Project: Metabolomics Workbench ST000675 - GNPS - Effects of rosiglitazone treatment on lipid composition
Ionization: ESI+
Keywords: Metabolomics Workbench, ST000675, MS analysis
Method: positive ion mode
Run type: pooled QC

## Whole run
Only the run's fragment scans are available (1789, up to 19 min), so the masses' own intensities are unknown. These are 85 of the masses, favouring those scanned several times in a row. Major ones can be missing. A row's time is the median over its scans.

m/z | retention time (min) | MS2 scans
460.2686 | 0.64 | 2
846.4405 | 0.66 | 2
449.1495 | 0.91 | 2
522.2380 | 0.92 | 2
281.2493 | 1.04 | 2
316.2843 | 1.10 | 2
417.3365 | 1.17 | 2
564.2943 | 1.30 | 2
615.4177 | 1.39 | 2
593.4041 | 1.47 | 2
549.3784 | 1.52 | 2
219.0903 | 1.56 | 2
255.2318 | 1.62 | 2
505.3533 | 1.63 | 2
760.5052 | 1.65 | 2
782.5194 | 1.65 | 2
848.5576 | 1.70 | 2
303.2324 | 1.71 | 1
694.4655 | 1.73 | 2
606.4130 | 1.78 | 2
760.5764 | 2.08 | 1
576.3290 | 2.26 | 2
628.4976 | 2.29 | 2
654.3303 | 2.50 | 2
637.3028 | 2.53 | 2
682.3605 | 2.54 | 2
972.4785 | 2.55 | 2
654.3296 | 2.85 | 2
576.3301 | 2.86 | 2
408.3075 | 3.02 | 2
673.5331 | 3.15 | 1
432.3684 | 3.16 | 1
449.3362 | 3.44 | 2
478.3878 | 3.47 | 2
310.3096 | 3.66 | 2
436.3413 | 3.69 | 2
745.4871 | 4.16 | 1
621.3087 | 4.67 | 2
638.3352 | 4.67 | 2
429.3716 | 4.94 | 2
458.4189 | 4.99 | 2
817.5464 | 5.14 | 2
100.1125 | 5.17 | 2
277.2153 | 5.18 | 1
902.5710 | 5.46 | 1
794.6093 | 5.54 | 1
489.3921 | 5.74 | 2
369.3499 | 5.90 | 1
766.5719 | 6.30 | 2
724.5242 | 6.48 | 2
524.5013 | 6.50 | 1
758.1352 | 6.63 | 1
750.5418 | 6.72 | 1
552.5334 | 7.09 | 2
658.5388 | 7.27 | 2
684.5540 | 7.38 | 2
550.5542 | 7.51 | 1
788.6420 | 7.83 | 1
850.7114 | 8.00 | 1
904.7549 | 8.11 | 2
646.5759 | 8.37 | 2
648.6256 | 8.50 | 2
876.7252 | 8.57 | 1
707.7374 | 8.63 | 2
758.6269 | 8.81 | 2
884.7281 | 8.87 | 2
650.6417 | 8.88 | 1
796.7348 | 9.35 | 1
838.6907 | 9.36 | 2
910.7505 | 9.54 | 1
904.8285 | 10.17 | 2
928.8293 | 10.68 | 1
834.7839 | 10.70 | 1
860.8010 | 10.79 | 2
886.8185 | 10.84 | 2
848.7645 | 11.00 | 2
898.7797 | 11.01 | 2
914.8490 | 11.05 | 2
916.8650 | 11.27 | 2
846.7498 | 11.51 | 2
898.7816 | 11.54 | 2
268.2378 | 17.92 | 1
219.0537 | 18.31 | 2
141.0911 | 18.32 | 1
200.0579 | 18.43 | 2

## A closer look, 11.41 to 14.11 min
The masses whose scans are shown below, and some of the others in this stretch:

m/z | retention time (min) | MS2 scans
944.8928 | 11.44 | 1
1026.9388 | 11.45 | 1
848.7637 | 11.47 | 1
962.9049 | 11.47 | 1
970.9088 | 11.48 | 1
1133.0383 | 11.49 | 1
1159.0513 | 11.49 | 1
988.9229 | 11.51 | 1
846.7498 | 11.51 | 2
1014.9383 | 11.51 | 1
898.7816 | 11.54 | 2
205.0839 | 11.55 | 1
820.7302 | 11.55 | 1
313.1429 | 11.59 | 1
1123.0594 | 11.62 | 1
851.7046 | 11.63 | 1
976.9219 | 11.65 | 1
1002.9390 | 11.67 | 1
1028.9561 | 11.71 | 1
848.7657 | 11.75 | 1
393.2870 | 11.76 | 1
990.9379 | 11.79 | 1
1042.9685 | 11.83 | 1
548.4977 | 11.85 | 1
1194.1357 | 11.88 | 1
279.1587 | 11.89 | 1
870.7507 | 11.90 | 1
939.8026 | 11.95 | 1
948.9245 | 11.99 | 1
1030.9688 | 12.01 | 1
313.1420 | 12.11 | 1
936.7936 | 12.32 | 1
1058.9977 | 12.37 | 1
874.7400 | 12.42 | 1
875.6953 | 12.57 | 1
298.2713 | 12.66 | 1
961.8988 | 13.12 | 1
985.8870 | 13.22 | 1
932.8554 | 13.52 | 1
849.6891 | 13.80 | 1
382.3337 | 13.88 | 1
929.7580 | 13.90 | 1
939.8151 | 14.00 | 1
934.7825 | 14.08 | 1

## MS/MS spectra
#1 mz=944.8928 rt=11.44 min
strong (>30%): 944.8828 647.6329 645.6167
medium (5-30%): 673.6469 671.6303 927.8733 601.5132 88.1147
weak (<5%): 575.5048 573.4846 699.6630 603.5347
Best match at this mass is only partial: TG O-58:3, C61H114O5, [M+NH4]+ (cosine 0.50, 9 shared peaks). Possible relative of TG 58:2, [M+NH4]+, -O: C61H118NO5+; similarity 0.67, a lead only. No formula scored well. Losses from the precursor: NH3 to 927.8733.

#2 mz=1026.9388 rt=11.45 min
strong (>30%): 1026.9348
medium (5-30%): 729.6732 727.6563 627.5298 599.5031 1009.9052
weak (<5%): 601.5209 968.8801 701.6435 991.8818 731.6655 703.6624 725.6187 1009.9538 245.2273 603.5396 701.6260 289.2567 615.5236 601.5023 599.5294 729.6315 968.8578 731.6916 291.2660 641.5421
Likely formula C66H120O6 ([M+NH4]+, ion C66H124NO6+). Likely class: Glycerolipids.
Annotated peaks: 245.2273 = C18H29+; 599.5031 = C39H67O4+; 601.5209 = C39H69O4+; 701.6435 = C46H85O4+; 703.6624 = C46H87O4+; 727.6563 = C48H87O4+; 729.6732 = C48H89O4+; 731.6916 = C48H91O4+; 968.8578 = C62H114NO6+ (C4H10 lost); 968.8801 = C63H116O6+•; 1026.9348 = C66H124NO6+ (precursor)

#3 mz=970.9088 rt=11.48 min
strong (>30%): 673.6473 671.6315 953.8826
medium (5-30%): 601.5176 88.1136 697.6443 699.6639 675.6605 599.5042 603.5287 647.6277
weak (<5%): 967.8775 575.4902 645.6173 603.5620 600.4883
Tentative composition C63H120NO5+.
Annotated peaks: 601.5176 = C39H69O4+; 671.6315 = C45H83O3+; 673.6473 = C45H85O3+; 675.6605 = C45H87O3+; 699.6639 = C47H87O3+

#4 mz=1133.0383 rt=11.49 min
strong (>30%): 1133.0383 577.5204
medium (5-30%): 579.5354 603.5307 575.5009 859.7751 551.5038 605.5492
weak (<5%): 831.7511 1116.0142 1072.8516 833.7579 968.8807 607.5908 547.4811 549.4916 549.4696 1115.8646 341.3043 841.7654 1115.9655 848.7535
Ion formula C71H138NO8+; adduct and structure open.

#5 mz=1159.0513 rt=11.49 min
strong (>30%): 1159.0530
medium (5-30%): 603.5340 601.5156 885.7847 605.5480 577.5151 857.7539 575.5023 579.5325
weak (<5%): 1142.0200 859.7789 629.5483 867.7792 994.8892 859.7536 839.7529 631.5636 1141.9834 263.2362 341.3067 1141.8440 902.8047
Ion formula C73H140NO8+; adduct and structure open.

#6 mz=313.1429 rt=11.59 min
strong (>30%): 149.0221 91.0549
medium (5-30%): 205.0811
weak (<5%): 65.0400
Ion formula C19H21O4+; adduct and structure open. A better scan would help confirm this.

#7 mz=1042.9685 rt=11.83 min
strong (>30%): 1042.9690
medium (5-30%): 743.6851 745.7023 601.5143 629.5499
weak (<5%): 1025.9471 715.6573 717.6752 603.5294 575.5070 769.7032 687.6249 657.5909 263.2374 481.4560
Ion formula C67H128NO6+; adduct and structure open.

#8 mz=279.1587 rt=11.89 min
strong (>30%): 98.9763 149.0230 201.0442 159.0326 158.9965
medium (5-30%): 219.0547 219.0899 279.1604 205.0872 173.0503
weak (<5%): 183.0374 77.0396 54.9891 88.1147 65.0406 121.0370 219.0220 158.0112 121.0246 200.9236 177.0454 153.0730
Reads as calcium adduct ion (CaC10H27N2O4+).

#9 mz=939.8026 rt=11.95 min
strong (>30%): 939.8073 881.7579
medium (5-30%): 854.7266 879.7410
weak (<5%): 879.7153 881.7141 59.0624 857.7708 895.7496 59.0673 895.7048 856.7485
Tentative composition C59H107N2O6+. This ion alone may not settle the call.
Annotated peaks: 854.7266 = C54H96NO6+ (C5H11N lost); 879.7410 = C57H99O6+ (C2H8N2 lost); 881.7579 = C57H101O6+ (C2H6N2 lost); 895.7496 = C56H99N2O6+ (C3H8 lost); 939.8073 = C59H107N2O6+ (precursor)

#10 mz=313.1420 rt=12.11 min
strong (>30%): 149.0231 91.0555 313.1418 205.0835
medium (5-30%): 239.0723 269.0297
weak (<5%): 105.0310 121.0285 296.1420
Ion formula C19H21O4+; adduct and structure open. A better scan would help confirm this.

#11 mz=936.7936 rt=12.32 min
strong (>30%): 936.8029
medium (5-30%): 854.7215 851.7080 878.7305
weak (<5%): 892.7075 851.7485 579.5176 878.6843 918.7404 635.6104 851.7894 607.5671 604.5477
Tentative composition C60H106NO6+. A better scan would help confirm this.
Annotated peaks: 635.6104 = C45H79O+; 851.7080 = C55H95O6+ (C5H11N lost); 851.7485 = C56H99O5+ (C4H7NO lost); 851.7894 = C57H103O4+ (C3H3NO2 lost); 854.7215 = C54H96NO6+ (C6H10 lost); 878.7305 = C57H98O6+•; 936.8029 = C60H106NO6+ (precursor)

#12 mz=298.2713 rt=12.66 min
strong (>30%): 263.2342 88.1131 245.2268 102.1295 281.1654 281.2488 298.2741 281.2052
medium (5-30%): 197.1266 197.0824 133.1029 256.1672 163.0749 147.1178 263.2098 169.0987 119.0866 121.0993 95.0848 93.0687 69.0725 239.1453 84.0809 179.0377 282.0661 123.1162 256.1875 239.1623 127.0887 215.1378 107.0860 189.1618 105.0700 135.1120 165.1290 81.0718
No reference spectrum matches. No formula scored well. Losses from the precursor: H2O + NH3 to 263.2342. Low-mass fragments fit 95.0848 C7H11+, 84.0809 C5H10N+.

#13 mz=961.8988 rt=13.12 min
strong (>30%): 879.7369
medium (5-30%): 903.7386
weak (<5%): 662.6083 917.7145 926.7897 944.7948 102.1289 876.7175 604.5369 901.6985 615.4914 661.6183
Tentative composition C61H118NO6+. What was isolated is the M+1 isotope of that ion.

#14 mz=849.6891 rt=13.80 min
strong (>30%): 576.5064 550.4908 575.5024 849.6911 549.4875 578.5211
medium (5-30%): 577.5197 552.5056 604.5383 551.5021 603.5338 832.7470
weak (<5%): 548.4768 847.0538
Tentative composition C53H94NaO6+.

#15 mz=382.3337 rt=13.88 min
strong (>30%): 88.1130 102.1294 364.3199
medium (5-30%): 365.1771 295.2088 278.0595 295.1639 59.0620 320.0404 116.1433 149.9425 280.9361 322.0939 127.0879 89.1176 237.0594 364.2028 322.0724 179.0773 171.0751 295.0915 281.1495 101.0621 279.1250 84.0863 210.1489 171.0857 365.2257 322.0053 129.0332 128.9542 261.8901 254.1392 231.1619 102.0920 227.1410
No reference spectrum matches. No formula scored well. Low-mass fragments fit 116.1433 C7H18N+, 102.0920 C5H12NO+, 88.1130 C5H14N+.

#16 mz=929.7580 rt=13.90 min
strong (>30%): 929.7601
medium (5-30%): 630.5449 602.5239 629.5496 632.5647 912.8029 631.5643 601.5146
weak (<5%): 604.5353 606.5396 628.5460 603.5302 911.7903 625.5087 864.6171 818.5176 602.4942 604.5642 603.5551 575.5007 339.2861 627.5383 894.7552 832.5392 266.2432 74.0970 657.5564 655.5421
Tentative composition C59H102NaO6+.
Annotated peaks: 339.2861 = C19H40NaO3+; 601.5146 = C37H70NaO4+; 603.5551 = C36H75O6+; 606.5396 = C42H70O2+•; 627.5383 = C41H71O4+; 628.5460 = C41H72O4+•; 655.5421 = C44H72NaO2+; 929.7601 = C59H102NaO6+ (precursor)

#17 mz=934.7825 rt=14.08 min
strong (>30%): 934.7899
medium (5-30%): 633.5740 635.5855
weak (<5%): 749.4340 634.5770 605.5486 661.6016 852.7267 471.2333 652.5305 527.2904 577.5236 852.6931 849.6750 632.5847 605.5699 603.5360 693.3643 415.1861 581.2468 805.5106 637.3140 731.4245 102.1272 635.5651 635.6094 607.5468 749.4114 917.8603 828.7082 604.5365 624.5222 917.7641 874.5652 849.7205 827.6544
Tentative composition C60H104NO6+.

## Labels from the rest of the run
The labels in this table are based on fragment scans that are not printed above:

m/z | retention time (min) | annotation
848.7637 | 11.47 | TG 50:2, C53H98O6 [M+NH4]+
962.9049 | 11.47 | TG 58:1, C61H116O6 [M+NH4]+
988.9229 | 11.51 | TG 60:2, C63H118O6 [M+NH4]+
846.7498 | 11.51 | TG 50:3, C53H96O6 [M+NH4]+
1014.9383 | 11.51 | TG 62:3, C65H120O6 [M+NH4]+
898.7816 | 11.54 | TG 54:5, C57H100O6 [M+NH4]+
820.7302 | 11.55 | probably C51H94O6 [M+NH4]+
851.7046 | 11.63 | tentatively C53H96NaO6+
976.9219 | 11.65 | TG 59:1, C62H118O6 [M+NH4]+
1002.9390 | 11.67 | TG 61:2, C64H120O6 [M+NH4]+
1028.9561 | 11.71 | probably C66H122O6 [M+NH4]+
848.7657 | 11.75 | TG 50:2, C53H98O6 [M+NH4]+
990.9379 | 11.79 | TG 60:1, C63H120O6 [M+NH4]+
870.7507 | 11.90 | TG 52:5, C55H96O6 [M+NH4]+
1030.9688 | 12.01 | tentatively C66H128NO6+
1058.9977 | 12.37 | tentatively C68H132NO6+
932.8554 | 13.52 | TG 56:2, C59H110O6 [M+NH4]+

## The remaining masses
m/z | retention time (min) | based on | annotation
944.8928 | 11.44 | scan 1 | unlabelled
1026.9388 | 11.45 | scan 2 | probably C66H120O6 [M+NH4]+
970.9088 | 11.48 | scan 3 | tentatively C63H120NO5+
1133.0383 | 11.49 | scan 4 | probably C71H138NO8+
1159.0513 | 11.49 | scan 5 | probably C73H140NO8+
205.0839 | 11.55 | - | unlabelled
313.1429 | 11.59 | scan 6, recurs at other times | probably C19H21O4+ (perhaps background, or a peak's tail)
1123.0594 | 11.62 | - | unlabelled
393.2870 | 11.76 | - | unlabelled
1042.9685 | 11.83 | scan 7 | probably C67H128NO6+
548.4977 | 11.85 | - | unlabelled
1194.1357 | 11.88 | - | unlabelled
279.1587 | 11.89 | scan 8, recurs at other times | probably a calcium adduct ion (perhaps background, or a peak's tail)
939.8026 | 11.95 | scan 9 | tentatively C59H107N2O6+
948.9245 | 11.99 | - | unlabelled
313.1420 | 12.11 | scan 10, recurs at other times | probably C19H21O4+ (perhaps background, or a peak's tail)
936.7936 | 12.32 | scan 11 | tentatively C60H106NO6+
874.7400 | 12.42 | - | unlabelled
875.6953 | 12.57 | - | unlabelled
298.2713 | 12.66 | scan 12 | unlabelled
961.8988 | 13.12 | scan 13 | perhaps an isotope peak of C61H118NO6+
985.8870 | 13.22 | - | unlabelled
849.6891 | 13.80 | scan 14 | tentatively C53H94NaO6+
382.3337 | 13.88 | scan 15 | unlabelled
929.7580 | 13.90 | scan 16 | tentatively C59H102NaO6+
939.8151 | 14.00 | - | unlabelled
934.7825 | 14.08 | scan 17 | tentatively C60H104NO6+